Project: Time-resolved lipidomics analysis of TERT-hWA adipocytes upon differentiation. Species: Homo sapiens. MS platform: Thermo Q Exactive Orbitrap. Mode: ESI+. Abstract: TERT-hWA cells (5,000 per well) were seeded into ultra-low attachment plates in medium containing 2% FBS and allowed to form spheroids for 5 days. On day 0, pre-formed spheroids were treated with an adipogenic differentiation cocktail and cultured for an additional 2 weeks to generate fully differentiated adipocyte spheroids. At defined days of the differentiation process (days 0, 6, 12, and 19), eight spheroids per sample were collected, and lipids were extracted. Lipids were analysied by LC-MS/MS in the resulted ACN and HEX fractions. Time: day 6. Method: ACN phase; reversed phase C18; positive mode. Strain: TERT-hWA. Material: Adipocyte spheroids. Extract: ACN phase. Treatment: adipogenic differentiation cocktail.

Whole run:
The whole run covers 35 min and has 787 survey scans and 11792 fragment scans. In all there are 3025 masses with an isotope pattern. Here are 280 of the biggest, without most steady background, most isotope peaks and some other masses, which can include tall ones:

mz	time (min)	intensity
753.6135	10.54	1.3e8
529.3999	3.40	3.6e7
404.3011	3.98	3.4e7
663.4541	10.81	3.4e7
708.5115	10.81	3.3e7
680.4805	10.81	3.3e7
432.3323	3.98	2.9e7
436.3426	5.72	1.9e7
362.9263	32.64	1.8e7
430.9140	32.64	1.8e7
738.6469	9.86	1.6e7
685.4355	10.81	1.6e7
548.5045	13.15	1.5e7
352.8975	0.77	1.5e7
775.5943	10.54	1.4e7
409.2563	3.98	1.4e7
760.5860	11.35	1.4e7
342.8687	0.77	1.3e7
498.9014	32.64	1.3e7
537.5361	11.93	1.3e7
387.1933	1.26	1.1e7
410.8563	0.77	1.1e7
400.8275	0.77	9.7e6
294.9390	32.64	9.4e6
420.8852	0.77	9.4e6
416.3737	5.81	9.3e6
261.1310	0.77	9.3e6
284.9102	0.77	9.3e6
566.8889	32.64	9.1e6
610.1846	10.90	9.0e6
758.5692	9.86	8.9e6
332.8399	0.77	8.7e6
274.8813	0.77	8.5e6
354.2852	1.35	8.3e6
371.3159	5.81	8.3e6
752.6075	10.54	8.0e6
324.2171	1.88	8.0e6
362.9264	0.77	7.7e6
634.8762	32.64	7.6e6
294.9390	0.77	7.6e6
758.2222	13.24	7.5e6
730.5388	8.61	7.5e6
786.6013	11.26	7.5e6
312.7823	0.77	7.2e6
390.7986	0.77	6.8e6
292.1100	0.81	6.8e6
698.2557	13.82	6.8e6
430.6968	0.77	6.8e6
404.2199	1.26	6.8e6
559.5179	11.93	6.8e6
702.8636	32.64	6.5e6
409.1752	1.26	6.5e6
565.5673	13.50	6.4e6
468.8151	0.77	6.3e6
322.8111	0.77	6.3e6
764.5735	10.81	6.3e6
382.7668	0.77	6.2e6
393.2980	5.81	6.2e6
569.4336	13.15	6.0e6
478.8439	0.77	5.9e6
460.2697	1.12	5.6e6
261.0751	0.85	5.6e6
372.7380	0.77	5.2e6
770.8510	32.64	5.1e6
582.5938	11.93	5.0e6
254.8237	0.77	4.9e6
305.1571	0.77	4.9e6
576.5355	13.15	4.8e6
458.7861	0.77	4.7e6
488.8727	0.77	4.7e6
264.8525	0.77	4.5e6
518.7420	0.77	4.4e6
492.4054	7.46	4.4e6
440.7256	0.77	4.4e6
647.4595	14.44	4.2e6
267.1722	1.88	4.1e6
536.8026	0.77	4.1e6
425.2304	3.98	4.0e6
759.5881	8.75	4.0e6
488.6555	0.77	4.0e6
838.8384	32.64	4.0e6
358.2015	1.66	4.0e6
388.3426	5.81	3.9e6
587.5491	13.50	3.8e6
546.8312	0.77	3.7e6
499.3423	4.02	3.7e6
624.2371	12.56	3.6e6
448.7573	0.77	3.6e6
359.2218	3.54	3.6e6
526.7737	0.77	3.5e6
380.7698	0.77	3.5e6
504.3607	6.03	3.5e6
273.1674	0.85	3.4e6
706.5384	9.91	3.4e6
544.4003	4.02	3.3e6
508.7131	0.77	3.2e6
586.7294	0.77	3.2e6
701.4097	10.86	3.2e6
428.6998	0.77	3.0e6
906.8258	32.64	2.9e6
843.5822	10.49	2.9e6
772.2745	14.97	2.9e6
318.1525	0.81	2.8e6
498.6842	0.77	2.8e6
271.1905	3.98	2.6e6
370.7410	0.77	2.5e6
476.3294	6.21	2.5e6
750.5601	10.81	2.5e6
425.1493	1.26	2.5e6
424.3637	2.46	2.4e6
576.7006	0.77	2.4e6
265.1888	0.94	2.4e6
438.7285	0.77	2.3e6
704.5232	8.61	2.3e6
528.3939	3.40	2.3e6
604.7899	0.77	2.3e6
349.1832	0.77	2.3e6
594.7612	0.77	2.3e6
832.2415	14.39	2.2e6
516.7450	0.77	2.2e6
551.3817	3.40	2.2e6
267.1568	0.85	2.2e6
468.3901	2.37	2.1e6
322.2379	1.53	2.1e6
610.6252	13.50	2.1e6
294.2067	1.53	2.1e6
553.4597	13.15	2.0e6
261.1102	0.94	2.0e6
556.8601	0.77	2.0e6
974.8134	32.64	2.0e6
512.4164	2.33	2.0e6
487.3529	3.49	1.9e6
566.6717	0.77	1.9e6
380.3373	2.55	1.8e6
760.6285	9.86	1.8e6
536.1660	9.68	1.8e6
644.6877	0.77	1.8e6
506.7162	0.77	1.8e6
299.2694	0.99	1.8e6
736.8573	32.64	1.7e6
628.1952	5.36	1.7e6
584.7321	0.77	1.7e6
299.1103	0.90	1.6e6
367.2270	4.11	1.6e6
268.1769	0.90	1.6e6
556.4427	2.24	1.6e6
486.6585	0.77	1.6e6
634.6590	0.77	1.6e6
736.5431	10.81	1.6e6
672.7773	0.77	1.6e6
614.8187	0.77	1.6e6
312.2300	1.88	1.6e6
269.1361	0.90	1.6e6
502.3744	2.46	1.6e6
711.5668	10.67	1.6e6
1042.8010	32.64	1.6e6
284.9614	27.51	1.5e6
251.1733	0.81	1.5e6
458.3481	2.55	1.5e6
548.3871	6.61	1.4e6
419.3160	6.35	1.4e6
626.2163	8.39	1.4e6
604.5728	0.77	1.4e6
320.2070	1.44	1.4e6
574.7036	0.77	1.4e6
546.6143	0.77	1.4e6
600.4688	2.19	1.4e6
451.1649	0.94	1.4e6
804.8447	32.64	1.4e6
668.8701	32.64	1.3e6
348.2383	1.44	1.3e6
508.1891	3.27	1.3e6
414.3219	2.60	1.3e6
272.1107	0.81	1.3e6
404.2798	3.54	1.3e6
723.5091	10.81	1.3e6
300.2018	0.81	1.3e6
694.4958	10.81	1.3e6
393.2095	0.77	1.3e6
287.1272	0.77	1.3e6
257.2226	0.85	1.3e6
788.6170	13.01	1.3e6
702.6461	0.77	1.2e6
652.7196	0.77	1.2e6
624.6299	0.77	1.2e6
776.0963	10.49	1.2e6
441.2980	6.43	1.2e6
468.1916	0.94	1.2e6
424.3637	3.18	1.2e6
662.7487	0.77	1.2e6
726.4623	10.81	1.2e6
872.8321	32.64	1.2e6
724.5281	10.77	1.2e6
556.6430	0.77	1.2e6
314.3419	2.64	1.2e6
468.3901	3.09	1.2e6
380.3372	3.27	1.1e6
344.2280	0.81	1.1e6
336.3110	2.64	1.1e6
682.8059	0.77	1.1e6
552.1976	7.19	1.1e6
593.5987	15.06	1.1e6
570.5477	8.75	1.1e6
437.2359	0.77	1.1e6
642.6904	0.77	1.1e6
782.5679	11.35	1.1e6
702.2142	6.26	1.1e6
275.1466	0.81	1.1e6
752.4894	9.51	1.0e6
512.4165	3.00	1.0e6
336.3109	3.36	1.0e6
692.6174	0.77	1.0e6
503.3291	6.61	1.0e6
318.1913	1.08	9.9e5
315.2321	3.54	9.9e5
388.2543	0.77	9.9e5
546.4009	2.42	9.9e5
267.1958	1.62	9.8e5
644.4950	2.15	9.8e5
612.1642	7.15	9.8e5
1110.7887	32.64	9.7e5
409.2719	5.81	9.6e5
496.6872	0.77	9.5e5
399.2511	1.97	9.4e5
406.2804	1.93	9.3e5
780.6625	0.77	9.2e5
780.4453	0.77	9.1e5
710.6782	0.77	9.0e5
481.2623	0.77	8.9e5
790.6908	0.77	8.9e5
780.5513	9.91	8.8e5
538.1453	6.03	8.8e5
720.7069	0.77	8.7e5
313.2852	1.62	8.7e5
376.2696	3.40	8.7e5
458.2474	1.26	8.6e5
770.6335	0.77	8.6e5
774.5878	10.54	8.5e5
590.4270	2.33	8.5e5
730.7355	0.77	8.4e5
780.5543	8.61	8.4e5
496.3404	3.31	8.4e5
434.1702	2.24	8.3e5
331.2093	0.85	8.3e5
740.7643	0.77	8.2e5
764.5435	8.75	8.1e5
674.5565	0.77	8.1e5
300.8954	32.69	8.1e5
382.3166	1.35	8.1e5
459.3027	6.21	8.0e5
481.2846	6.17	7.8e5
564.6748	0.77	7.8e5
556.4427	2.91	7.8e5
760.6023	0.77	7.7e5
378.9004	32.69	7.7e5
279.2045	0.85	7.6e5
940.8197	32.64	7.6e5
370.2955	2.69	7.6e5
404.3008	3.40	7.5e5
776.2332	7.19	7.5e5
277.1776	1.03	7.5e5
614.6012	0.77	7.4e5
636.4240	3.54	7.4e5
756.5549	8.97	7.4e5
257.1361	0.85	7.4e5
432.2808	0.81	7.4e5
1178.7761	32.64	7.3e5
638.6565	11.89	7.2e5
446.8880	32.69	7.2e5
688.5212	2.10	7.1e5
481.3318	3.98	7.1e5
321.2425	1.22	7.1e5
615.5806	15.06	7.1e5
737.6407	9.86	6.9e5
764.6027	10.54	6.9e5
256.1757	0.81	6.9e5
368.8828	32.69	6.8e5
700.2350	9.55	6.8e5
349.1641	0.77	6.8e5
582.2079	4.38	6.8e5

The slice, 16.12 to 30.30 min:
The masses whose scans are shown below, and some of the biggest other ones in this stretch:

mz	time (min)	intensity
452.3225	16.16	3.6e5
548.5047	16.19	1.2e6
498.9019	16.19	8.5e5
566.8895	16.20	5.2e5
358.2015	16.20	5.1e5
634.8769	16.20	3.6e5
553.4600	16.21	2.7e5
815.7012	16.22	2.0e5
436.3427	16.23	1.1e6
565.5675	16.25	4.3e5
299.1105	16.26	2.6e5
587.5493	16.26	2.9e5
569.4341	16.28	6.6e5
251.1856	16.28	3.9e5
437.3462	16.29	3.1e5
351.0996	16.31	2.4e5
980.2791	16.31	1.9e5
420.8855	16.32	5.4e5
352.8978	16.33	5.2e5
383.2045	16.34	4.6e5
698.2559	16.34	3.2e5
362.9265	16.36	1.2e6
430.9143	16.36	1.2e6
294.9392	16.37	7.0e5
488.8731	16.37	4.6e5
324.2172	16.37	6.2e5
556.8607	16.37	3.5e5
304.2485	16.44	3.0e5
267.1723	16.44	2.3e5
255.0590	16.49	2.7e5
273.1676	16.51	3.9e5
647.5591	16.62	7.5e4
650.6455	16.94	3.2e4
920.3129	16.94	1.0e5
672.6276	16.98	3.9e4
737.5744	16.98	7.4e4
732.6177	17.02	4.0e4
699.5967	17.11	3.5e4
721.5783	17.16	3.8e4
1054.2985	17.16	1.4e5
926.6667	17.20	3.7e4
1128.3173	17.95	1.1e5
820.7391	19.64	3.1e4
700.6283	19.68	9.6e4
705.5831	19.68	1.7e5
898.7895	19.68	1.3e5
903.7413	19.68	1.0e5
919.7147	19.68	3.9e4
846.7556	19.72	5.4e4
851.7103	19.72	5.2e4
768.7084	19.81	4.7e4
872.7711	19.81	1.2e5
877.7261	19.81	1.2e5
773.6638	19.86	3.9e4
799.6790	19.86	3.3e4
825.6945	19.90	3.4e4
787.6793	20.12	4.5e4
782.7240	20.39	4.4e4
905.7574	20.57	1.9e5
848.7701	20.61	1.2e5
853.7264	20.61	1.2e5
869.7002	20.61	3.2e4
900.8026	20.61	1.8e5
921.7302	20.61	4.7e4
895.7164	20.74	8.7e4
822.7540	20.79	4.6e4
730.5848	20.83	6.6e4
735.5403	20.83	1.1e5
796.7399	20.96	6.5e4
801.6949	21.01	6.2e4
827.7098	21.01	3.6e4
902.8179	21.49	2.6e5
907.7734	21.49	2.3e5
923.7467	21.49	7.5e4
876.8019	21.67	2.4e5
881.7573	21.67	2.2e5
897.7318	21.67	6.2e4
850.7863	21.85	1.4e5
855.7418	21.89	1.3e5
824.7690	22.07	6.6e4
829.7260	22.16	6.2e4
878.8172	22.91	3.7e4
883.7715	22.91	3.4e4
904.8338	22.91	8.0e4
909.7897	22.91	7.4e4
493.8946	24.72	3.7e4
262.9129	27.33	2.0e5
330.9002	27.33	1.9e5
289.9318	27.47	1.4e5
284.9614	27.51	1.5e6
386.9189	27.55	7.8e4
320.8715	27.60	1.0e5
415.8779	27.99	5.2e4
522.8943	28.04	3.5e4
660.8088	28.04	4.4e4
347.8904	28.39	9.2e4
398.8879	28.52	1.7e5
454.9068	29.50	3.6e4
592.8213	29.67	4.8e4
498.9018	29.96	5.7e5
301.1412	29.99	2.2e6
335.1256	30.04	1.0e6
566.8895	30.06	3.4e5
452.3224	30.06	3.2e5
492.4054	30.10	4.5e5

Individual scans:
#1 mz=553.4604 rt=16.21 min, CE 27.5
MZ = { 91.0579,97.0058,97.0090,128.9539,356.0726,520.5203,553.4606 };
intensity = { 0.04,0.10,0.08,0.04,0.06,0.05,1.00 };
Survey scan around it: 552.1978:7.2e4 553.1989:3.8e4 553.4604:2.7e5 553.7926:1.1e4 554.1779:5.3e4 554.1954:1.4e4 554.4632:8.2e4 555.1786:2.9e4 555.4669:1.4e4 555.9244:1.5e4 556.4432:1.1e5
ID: Ion formula C35H62NaO3+; adduct and structure open. Another ion of the same compound would help confirm this.

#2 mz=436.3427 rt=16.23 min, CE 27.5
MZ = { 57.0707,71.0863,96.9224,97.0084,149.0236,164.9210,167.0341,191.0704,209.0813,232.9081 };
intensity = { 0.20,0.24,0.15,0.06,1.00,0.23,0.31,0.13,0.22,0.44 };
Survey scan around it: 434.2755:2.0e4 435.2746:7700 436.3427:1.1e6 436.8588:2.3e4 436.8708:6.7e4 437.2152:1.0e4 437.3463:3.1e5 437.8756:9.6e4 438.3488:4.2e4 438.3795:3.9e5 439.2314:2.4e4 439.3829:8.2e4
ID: [M+NH4]+ of C26H42O4; a weak lead is Diisononyl phthalate, CC(C)CCCCCCOC(=O)c1ccccc1C(=O)OCCCCCCC(C)C or something close to it. Likely class: Benzene and substituted derivatives.
Assigned peaks: 209.0813 = C11H13O4+; 191.0704 = C11H11O3+; 167.0341 = C8H7O4+; 149.0236 = C8H5O3+; 71.0863 = C5H11+; 57.0707 = C4H9+
Chance of each structure for C26H42O4 [M+NH4]+: 27% Diisononyl phthalate, CC(C)CCCCCCOC(=O)c1ccccc1C(=O)OCCCCCCC(C)C; 3% 3-O-pentadecyl 1-O-propyl benzene-1,3-dicarboxylate, CCCCCCCCCCCCCCCOC(=O)c1cccc(C(=O)OCCC)c1; 3% Dinonyl phthalate, CCCCCCCCCOC(=O)c1ccccc1C(=O)OCCCCCCCCC; 3% Octyl decyl phthalate, CCCCCCCCCCOC(=O)c1ccccc1C(=O)OCCCCCCCC; 64% not listed

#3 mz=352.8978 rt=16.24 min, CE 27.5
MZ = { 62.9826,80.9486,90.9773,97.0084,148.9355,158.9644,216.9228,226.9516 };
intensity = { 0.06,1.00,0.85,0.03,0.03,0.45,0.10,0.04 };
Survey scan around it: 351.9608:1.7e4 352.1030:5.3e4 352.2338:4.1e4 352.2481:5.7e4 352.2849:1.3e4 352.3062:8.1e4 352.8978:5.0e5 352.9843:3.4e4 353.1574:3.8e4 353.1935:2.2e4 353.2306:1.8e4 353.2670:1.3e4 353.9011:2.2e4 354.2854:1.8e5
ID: Likely inorganic or metal-containing ion.

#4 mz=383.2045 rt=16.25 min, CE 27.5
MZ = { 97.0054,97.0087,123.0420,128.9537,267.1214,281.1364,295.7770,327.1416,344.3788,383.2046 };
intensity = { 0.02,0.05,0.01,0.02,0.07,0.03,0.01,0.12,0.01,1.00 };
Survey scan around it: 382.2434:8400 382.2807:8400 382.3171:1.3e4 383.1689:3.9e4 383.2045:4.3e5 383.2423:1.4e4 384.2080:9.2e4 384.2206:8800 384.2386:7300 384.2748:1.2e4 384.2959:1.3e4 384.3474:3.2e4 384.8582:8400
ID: Tentatively Tributyl citrate, CCCCOC(=O)CC(O)(CC(=O)OCCCC)C(=O)OCCCC (C18H32O7, [M+Na]+). Likely class: Carboxylic acids and derivatives.
Assigned peaks: 383.2046 = precursor; 327.1416 = C14H24NaO7+ (C4H8 lost); 281.1364 = C13H22NaO5+; 267.1214 = C12H20NaO5+; 123.0420 = C5H8NaO2+
Chance of each structure for C18H32O7 [M+Na]+: 62% Tributyl citrate, CCCCOC(=O)CC(O)(CC(=O)OCCCC)C(=O)OCCCC; 7% tris(2-methylpropyl) 2-hydroxypropane-1,2,3-tricarboxylate, CC(C)COC(=O)CC(O)(CC(=O)OCC(C)C)C(=O)OCC(C)C; 31% not listed

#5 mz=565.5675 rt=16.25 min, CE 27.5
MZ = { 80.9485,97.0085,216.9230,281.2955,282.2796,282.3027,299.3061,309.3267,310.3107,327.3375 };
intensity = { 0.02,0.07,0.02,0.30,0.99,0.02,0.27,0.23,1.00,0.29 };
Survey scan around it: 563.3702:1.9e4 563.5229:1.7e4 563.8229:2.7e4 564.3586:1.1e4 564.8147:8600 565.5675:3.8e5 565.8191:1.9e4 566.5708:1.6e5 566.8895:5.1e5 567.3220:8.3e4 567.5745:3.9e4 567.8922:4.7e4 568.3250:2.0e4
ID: [M+H]+ of C36H72N2O2; probably N-[2-(hexadecanoylamino)ethyl]octadecanamide, CCCCCCCCCCCCCCCCCC(=O)NCCNC(=O)CCCCCCCCCCCCCCC or a near isomer. Likely class: Fatty Acyls.
Assigned peaks: 327.3375 = C20H43N2O+; 310.3107 = C20H40NO+; 309.3267 = C20H41N2+; 299.3061 = C18H39N2O+; 282.2796 = C18H36NO+; 281.2955 = C18H37N2+

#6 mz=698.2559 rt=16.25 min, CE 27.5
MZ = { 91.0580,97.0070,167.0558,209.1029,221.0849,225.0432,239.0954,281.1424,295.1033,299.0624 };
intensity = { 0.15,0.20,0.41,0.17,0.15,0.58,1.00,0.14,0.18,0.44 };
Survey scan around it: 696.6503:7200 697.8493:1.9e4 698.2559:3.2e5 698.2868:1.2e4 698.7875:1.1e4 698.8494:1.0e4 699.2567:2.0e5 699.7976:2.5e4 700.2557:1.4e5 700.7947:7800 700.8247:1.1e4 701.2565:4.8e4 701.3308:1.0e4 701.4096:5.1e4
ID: Likely siloxane background ion.

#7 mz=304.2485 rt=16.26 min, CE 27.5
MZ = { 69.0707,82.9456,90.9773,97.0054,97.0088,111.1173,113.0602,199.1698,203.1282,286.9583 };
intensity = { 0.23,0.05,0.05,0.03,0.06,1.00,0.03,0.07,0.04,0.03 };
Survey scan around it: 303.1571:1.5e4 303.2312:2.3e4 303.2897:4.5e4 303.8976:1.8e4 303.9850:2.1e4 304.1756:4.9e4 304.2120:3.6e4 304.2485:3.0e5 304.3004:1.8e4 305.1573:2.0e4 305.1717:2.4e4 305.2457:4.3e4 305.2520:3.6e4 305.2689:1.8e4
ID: [M+NH4]+ of C16H30O4, probably 2,2,4-Trimethyl-1,3-pentadienol diisobutyrate, CC(C)C(=O)OCC(C)(C)C(OC(=O)C(C)C)C(C)C. Likely class: Carboxylic acids and derivatives.
Assigned peaks: 203.1282 = C10H19O4+; 199.1698 = C12H23O2+; 111.1173 = C8H15+; 69.0707 = C5H9+
Chance of each structure for C16H30O4 [M+NH4]+: 88% 2,2,4-Trimethyl-1,3-pentadienol diisobutyrate, CC(C)C(=O)OCC(C)(C)C(OC(=O)C(C)C)C(C)C; 4% (3-butanoyloxy-2,2,4-trimethylpentyl) butanoate, CCCC(=O)OCC(C)(C)C(OC(=O)CCC)C(C)C; 8% not listed

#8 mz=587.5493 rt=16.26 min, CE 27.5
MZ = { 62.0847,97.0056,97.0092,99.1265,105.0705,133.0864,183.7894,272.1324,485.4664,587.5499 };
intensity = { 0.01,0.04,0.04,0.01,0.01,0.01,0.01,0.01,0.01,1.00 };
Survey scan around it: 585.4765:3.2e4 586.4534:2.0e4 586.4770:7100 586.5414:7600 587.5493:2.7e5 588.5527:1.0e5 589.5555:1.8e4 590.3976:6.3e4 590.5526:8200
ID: Ion formula C36H72N2NaO2+; adduct and structure open. Another ion of the same compound would help confirm this.

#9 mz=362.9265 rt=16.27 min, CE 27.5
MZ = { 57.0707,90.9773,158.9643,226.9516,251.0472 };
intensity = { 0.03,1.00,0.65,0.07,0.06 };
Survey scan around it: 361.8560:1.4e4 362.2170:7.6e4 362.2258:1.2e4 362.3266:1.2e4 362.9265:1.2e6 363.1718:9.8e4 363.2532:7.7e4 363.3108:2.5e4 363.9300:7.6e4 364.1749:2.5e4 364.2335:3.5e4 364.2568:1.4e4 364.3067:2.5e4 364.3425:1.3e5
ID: Likely salt cluster ion.

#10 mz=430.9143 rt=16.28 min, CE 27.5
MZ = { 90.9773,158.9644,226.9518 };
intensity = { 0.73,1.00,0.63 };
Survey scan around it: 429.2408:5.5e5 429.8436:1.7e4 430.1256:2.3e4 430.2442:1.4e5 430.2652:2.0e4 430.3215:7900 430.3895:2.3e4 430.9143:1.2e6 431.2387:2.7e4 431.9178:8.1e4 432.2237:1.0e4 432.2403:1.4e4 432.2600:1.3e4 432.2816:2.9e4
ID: Likely salt cluster ion.

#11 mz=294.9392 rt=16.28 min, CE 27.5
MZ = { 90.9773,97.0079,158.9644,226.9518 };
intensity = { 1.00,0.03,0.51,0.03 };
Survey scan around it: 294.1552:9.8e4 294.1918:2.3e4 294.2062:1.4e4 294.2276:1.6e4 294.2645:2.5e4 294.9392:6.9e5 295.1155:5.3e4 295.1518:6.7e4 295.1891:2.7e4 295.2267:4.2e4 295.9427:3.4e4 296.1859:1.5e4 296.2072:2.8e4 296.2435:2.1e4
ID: Likely salt cluster ion.

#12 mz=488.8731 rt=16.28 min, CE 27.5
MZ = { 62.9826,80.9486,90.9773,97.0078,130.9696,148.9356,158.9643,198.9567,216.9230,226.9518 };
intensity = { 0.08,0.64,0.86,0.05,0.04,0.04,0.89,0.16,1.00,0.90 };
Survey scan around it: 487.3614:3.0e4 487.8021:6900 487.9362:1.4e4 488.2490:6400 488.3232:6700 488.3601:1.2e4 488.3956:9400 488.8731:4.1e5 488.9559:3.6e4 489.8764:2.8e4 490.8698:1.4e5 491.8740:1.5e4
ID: Likely inorganic or metal-containing ion.

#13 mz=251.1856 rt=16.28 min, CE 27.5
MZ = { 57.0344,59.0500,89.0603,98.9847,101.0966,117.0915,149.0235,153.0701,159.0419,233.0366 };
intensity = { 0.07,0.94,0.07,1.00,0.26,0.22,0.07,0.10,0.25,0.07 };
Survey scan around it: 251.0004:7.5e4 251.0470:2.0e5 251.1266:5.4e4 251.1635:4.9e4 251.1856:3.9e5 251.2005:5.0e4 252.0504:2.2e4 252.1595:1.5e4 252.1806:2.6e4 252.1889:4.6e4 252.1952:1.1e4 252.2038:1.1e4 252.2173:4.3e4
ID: C12H27O5+; most likely C12H26O5 as [M+H]+. No structure assigned. Likely class: Organooxygen compounds. The spectrum may be mixed.
Assigned peaks: 117.0915 = C6H13O2+; 101.0966 = C6H13O+; 89.0603 = C4H9O2+; 59.0500 = C3H7O+; 57.0344 = C3H5O+
Chance of each structure for C12H26O5 [M+H]+: 31% Tetrapropylene glycol, CC(O)COC(C)COC(C)COC(C)CO; 6% 1-[2-[2-(2-hydroxypropoxy)propoxy]propoxy]propan-2-ol, CC(O)COCC(C)OCC(C)OCC(C)O; 5% 3-[3-[3-(3-hydroxypropoxy)propoxy]propoxy]propan-1-ol, OCCCOCCCOCCCOCCCO; 3% CC(O)COC(C)COCC(C)OCC(C)O; 55% not listed

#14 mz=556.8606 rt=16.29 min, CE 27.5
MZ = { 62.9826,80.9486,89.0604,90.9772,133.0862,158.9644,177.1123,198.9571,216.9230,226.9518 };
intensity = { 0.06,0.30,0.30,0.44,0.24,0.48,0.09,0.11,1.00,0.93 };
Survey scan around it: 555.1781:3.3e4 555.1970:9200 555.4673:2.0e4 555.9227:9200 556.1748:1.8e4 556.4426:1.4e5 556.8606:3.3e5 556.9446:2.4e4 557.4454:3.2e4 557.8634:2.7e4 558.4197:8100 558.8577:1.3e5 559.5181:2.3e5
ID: Likely inorganic or metal-containing ion.

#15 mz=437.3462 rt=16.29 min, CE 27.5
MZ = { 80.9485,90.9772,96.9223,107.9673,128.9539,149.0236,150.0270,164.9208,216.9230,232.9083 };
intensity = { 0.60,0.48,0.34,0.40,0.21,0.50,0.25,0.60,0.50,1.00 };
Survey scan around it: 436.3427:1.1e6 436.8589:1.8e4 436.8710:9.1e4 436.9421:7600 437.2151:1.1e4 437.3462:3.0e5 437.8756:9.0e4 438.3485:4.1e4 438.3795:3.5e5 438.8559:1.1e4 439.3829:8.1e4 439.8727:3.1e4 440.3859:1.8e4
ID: Ion formula C26H46NO4+; adduct and structure open. What was isolated is the M+1 isotope of that ion.

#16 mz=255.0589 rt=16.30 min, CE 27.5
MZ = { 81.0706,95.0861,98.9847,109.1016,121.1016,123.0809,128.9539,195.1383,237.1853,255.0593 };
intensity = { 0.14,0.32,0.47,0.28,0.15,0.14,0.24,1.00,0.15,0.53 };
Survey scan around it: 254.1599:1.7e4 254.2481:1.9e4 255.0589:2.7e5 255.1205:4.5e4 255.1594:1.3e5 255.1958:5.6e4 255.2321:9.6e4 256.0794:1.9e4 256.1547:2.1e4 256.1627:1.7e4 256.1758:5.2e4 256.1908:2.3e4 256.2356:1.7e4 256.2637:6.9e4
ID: Formula: undetermined. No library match. The spectrum may be mixed.

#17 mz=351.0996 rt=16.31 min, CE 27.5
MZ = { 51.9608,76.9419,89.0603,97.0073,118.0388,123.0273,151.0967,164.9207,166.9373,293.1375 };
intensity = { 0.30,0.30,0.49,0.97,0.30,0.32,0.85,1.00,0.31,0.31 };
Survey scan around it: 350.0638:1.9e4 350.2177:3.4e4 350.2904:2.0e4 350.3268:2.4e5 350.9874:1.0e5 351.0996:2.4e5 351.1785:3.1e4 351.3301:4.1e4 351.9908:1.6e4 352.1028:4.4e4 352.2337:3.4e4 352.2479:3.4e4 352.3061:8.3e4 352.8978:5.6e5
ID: Ion formula C19H20KO4+; adduct and structure open. Another ion of the same compound would help confirm this.

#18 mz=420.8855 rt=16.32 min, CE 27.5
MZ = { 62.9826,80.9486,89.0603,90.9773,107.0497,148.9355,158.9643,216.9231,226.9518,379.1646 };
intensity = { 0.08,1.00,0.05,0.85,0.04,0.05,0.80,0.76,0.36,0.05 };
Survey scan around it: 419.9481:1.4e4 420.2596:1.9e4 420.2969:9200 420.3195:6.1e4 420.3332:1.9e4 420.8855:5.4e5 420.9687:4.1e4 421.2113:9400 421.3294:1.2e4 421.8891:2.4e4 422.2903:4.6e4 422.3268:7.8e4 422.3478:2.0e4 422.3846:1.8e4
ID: Likely inorganic or metal-containing ion.

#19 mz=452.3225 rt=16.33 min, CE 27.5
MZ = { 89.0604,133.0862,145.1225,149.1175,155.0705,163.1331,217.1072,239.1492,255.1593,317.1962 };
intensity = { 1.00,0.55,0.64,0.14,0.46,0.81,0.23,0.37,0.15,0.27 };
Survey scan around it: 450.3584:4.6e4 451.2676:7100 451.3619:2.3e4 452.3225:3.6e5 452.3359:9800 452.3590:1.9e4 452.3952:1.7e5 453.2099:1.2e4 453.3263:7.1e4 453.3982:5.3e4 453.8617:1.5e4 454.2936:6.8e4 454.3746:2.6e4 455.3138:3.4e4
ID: [M+NH4]+ of C22H42O8, probably Bis[2-(2-butoxyethoxy)ethyl] hexandioate, CCCCOCCOCCOC(=O)CCCCC(=O)OCCOCCOCCCC.
Assigned peaks: 239.1492 = C10H23O6+; 217.1072 = C10H17O5+; 163.1331 = C8H19O3+; 155.0705 = C8H11O3+; 149.1175 = C7H17O3+; 145.1225 = C8H17O2+; 133.0862 = C6H13O3+; 89.0604 = C4H9O2+
Chance of each structure for C22H42O8 [M+NH4]+: 72% Bis[2-(2-butoxyethoxy)ethyl] hexandioate, CCCCOCCOCCOC(=O)CCCCC(=O)OCCOCCOCCCC; 28% not listed

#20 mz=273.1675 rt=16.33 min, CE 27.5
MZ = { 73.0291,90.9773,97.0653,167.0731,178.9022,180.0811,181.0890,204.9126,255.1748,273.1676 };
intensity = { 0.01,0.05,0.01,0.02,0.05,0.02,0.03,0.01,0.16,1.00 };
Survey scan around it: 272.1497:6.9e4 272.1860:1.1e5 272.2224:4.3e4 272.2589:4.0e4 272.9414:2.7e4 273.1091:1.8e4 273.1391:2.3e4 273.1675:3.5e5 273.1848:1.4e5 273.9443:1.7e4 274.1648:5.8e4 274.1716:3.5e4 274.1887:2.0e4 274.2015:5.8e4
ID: Ion formula C12H26NaO5+; adduct and structure open. Another ion of the same compound would help confirm this.

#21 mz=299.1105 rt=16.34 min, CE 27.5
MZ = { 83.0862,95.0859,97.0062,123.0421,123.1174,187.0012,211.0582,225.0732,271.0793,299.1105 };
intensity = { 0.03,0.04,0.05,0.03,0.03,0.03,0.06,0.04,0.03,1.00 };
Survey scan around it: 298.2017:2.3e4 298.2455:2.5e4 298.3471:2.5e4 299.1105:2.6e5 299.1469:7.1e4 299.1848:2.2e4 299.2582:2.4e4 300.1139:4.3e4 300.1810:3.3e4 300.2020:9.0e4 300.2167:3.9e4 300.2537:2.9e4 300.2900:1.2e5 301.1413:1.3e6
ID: [M+Na]+ of C12H20O7; a weak lead is Triethyl citrate, CCOC(=O)CC(O)(CC(=O)OCC)C(=O)OCC or something close to it. Likely class: Carboxylic acids and derivatives.
Assigned peaks: 299.1105 = precursor; 271.0793 = C10H16NaO7+ (C2H4 lost); 225.0732 = C9H14NaO5+ (C3H6O2 lost); 211.0582 = C8H12NaO5+ (C4H8O2 lost); 123.1174 = C9H15+; 123.0421 = C5H8NaO2+; 95.0859 = C7H11+; 83.0862 = C6H11+
Chance of each structure for C12H20O7 [M+Na]+: 39% Triethyl citrate, CCOC(=O)CC(O)(CC(=O)OCC)C(=O)OCC; 61% not listed

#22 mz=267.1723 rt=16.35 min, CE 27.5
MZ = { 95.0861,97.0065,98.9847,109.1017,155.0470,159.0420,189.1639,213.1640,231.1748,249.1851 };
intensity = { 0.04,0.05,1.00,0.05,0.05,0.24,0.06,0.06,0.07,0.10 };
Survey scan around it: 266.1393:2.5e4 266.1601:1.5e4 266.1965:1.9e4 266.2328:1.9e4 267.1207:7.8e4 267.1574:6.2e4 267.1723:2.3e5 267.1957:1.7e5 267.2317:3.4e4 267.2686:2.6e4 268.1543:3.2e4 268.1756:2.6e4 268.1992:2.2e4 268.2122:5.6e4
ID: [M+H]+ of C12H27O4P; probably Tributyl phosphate, CCCCOP(=O)(OCCCC)OCCCC or a near isomer. Likely class: Organic phosphoric acids and derivatives. The spectrum may be mixed.
Assigned peaks: 155.0470 = C4H12O4P+; 109.1017 = C8H13+; 98.9847 = H4O4P+; 95.0861 = C7H11+
Chance of each structure for C12H27O4P [M+H]+: 38% Tributyl phosphate, CCCCOP(=O)(OCCCC)OCCCC; 4% Triisobutyl phosphate, CC(C)COP(=O)(OCC(C)C)OCC(C)C; 58% not listed

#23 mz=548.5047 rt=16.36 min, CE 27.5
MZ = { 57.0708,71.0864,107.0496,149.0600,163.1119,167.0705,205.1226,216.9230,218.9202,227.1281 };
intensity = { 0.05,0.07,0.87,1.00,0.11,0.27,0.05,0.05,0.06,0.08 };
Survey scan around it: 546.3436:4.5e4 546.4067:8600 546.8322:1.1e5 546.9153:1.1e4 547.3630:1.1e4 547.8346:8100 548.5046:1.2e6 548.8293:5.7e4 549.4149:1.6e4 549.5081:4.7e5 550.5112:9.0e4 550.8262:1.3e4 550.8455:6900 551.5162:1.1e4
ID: [M+NH4]+ of C35H62O3; probably Irganox 1076, CCCCCCCCCCCCCCCCCCOC(=O)CCc1cc(C(C)(C)C)c(O)c(C(C)(C)C)c1 or a near isomer. Likely class: Fatty Acyls.
Assigned peaks: 205.1226 = C13H17O2+; 167.0705 = C9H11O3+; 163.1119 = C11H15O+; 149.0600 = C9H9O2+; 107.0496 = C7H7O+; 71.0864 = C5H11+; 57.0708 = C4H9+

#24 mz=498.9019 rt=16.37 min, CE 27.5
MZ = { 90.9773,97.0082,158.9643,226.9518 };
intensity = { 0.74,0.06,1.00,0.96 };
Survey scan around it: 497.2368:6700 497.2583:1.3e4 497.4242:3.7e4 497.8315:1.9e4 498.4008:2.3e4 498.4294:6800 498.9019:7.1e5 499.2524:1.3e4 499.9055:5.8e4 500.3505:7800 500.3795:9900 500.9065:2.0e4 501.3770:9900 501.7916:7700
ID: Likely salt cluster ion.

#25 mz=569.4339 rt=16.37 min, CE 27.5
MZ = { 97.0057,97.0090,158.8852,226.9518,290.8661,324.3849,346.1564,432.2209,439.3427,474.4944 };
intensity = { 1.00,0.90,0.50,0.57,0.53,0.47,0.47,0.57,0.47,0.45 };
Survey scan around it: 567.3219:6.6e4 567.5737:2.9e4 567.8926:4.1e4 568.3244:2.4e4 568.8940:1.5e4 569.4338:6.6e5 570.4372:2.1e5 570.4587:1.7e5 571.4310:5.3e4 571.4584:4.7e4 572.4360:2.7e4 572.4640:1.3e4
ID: Ion formula C35H62KO3+; adduct and structure open. Another ion of the same compound would help confirm this. Much of the strong signal is not assigned to this ion.

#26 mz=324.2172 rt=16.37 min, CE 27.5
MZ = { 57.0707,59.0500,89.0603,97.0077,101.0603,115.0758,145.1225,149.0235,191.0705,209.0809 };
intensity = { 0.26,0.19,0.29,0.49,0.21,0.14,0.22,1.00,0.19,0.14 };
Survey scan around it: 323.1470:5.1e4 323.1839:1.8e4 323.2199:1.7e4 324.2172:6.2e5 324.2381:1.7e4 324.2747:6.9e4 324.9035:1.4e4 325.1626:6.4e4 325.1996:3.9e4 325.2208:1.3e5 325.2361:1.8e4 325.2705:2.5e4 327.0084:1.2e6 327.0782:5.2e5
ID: C18H30NO4+; most likely C18H26O4 as [M+NH4]+. No structure assigned. Likely class: Benzene and substituted derivatives.
Assigned peaks: 209.0809 = C11H13O4+; 149.0235 = C8H5O3+; 145.1225 = C8H17O2+; 115.0758 = C6H11O2+; 101.0603 = C5H9O2+; 59.0500 = C3H7O+; 57.0707 = C4H9+
Chance of each structure for C18H26O4 [M+NH4]+: 16% 2-O-heptyl 1-O-propyl benzene-1,2-dicarboxylate, CCCCCCCOC(=O)c1ccccc1C(=O)OCCC; 6% CCCOC(=O)c1ccccc1C(=O)OC(C(C)C)C(C)C; 5% 4-O-heptyl 1-O-propyl benzene-1,4-dicarboxylate, CCCCCCCOC(=O)c1ccc(C(=O)OCCC)cc1; 3% 3-O-heptyl 1-O-propyl benzene-1,3-dicarboxylate, CCCCCCCOC(=O)c1cccc(C(=O)OCCC)c1; 70% not listed

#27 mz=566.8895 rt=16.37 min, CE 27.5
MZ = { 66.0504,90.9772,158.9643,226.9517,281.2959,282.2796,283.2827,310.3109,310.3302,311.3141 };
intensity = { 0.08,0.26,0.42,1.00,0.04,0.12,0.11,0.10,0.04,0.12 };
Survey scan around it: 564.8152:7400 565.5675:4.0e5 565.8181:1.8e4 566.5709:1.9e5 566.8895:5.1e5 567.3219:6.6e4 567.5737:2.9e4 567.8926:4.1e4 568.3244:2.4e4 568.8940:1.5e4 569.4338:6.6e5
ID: Likely salt cluster ion.

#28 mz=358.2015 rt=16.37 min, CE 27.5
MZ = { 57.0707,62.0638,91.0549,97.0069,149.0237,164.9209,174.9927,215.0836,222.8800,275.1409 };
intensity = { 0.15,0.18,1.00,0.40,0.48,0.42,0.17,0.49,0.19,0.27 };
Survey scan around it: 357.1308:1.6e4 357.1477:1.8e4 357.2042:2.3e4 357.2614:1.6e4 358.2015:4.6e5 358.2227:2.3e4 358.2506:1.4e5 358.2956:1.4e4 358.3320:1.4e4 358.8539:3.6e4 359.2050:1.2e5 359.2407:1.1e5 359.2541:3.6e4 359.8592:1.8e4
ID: Best ion formula, uncertain: C21H28NO4+. A better scan would help confirm this. Much of the strong signal is not assigned to this ion.

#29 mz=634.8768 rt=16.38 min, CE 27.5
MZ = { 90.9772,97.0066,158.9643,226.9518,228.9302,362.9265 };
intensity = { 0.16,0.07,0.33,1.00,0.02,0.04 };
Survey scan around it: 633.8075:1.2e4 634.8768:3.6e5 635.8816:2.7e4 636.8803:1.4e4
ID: Likely salt cluster ion.

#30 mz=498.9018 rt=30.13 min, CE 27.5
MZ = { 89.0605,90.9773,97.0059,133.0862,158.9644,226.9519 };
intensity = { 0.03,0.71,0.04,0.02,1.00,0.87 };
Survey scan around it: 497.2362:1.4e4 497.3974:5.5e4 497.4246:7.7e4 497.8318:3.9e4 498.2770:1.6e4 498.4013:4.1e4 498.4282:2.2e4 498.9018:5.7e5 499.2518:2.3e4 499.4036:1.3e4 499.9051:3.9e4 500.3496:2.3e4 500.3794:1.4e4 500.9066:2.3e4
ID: Likely salt cluster ion.

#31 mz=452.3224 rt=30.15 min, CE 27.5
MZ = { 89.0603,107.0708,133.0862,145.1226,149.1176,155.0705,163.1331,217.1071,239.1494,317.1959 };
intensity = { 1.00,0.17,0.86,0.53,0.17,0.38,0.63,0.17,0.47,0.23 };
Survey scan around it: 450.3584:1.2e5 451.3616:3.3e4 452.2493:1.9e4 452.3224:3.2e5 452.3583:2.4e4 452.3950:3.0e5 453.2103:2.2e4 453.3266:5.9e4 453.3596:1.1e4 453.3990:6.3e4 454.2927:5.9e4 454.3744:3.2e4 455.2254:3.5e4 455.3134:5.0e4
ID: [M+NH4]+ of C22H42O8, probably Bis[2-(2-butoxyethoxy)ethyl] hexandioate, CCCCOCCOCCOC(=O)CCCCC(=O)OCCOCCOCCCC. The spectrum may be mixed.
Assigned peaks: 239.1494 = C10H23O6+; 217.1071 = C10H17O5+; 163.1331 = C8H19O3+; 155.0705 = C8H11O3+; 149.1176 = C7H17O3+; 145.1226 = C8H17O2+; 133.0862 = C6H13O3+; 107.0708 = C4H11O3+; 89.0603 = C4H9O2+
Chance of each structure for C22H42O8 [M+NH4]+: 71% Bis[2-(2-butoxyethoxy)ethyl] hexandioate, CCCCOCCOCCOC(=O)CCCCC(=O)OCCOCCOCCCC; 29% not listed

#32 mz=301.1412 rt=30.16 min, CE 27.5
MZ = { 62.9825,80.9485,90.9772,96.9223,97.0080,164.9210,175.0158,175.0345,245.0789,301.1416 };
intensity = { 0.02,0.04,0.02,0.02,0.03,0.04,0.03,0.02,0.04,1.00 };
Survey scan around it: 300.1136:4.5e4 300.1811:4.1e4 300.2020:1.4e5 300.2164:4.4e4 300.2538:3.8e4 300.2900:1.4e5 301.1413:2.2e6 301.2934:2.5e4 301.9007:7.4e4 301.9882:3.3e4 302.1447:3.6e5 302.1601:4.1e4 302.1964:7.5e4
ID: Best ion formula, uncertain: C16H22NaO4+.

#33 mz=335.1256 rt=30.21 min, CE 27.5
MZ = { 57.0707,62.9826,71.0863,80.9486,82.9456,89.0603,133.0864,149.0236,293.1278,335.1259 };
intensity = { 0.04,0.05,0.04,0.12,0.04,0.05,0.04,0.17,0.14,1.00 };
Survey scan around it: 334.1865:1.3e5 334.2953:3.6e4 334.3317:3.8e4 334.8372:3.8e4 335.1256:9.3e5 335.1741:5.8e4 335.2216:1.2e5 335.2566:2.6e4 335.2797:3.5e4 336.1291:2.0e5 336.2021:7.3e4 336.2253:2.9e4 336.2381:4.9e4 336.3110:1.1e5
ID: [M+Na]+ of C19H20O4; probably Benzyl butyl phthalate, CCCCOC(=O)c1ccccc1C(=O)OCc1ccccc1 or a near isomer. Likely class: Benzene and substituted derivatives. Another ion of the same compound would help confirm this.
Assigned peaks: 335.1259 = precursor; 149.0236 = C8H5O3+; 71.0863 = C5H11+; 57.0707 = C4H9+

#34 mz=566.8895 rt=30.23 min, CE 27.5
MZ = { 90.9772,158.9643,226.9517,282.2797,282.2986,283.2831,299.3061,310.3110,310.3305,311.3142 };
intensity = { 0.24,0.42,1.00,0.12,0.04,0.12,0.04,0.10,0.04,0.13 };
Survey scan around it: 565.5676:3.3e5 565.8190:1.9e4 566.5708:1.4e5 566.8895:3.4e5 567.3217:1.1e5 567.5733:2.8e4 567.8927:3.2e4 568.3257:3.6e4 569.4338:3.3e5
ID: Likely salt cluster ion.

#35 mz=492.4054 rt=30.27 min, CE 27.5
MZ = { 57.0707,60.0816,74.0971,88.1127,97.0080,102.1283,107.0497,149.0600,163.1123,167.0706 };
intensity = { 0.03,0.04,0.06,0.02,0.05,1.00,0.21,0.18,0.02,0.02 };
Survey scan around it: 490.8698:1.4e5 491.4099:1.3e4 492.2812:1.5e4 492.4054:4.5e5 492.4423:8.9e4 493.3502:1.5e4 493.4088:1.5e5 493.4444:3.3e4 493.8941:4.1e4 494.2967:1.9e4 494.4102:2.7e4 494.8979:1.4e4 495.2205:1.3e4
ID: Best ion formula, uncertain: C30H54NO4+.
Assigned peaks: 149.0600 = C9H9O2+; 107.0497 = C7H7O+

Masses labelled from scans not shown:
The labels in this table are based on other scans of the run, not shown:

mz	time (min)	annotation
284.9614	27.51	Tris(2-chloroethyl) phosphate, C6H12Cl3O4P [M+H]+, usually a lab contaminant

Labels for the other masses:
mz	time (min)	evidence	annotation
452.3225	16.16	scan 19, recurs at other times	likely Bis[2-(2-butoxyethoxy)ethyl] hexandioate, C22H42O8 [M+NH4]+, usually a lab contaminant (perhaps background, or a peak's tail)
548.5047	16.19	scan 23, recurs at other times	likely Irganox 1076 or an isomer, C35H62O3 [M+NH4]+, usually a lab contaminant (perhaps background, or a peak's tail)
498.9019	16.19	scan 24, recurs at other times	probably a salt cluster ion (perhaps background, or a peak's tail)
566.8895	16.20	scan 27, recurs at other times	probably a salt cluster ion (perhaps background, or a peak's tail)
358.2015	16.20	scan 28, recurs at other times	tentatively C21H28NO4+ (the spectrum may be mixed) (perhaps background, or a peak's tail)
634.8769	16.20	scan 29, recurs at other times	probably a salt cluster ion (perhaps background, or a peak's tail)
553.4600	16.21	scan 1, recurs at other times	probably C35H62NaO3+ (perhaps background, or a peak's tail)
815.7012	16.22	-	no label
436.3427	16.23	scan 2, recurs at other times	tentatively Diisononyl phthalate or an isomer, C26H42O4 [M+NH4]+, usually a lab contaminant (perhaps background, or a peak's tail)
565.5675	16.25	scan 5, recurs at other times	likely N-[2-(hexadecanoylamino)ethyl]octadecanamide or an isomer, C36H72N2O2 [M+H]+, usually a lab contaminant (perhaps background, or a peak's tail)
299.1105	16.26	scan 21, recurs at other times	tentatively Triethyl citrate or an isomer, C12H20O7 [M+Na]+, usually a lab contaminant (perhaps background, or a peak's tail)
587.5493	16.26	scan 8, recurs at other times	probably C36H72N2NaO2+ (perhaps background, or a peak's tail)
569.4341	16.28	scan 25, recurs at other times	probably C35H62KO3+ (the spectrum may be mixed) (perhaps background, or a peak's tail)
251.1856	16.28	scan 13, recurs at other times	probably C12H26O5 [M+H]+ (the spectrum may be mixed) (perhaps background, or a peak's tail)
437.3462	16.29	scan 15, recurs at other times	perhaps an isotope peak of C26H46NO4+ (perhaps background, or a peak's tail)
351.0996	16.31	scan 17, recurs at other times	probably C19H20KO4+ (perhaps background, or a peak's tail)
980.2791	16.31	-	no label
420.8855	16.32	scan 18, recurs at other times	probably an inorganic or metal-containing ion (perhaps background, or a peak's tail)
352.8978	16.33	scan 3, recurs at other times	probably an inorganic or metal-containing ion (perhaps background, or a peak's tail)
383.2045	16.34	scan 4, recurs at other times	tentatively Tributyl citrate, C18H32O7 [M+Na]+, usually a lab contaminant (perhaps background, or a peak's tail)
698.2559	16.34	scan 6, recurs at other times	probably a siloxane background ion (perhaps background, or a peak's tail)
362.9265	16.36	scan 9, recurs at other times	probably a salt cluster ion (perhaps background, or a peak's tail)
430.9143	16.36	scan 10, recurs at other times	probably a salt cluster ion (perhaps background, or a peak's tail)
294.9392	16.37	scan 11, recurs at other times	probably a salt cluster ion (perhaps background, or a peak's tail)
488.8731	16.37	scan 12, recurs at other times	probably an inorganic or metal-containing ion (perhaps background, or a peak's tail)
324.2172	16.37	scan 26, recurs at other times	probably C18H26O4 [M+NH4]+ (perhaps background, or a peak's tail)
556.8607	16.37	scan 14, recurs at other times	probably an inorganic or metal-containing ion (perhaps background, or a peak's tail)
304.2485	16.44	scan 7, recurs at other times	likely 2,2,4-Trimethyl-1,3-pentadienol diisobutyrate, C16H30O4 [M+NH4]+, usually a lab contaminant (perhaps background, or a peak's tail)
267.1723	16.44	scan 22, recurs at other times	likely Tributyl phosphate or an isomer, C12H27O4P [M+H]+ (the spectrum may be mixed), usually a lab contaminant (perhaps background, or a peak's tail)
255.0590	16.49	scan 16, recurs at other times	no label (perhaps background, or a peak's tail)
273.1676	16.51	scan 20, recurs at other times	probably C12H26NaO5+ (perhaps background, or a peak's tail)
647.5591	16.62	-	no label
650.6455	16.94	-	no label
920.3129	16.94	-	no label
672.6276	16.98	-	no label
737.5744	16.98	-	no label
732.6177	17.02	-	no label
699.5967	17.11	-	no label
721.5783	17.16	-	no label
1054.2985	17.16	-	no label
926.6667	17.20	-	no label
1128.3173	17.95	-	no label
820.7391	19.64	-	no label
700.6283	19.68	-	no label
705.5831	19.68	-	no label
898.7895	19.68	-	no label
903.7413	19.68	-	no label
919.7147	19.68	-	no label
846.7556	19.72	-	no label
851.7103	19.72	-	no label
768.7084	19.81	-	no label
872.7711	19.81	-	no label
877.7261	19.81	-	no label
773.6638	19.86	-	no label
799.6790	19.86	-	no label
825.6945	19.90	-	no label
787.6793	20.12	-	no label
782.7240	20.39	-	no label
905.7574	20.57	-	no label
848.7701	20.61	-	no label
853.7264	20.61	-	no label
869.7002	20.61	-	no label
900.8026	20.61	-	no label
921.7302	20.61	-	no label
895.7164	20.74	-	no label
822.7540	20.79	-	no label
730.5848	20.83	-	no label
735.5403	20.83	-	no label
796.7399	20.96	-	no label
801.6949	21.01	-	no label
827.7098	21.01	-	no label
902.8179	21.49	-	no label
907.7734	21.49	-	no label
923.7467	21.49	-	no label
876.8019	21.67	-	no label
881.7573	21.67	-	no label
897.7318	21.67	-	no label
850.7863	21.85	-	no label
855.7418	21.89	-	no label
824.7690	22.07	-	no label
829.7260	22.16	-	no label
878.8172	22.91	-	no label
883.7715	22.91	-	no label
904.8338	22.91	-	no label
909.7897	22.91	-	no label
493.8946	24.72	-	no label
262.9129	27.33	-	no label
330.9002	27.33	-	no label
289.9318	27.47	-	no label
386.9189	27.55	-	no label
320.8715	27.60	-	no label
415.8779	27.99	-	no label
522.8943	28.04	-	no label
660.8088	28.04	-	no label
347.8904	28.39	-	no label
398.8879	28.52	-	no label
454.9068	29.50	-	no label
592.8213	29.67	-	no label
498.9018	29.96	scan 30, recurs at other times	probably a salt cluster ion (perhaps background, or a peak's tail)
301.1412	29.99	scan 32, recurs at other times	tentatively C16H22NaO4+ (perhaps background, or a peak's tail)
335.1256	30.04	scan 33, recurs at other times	likely Benzyl butyl phthalate or an isomer, C19H20O4 [M+Na]+, usually a lab contaminant (perhaps background, or a peak's tail)
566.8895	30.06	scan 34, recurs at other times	probably a salt cluster ion (perhaps background, or a peak's tail)
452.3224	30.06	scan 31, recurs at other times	likely Bis[2-(2-butoxyethoxy)ethyl] hexandioate, C22H42O8 [M+NH4]+ (the spectrum may be mixed), usually a lab contaminant (perhaps background, or a peak's tail)
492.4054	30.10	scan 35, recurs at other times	tentatively C30H54NO4+ (perhaps background, or a peak's tail)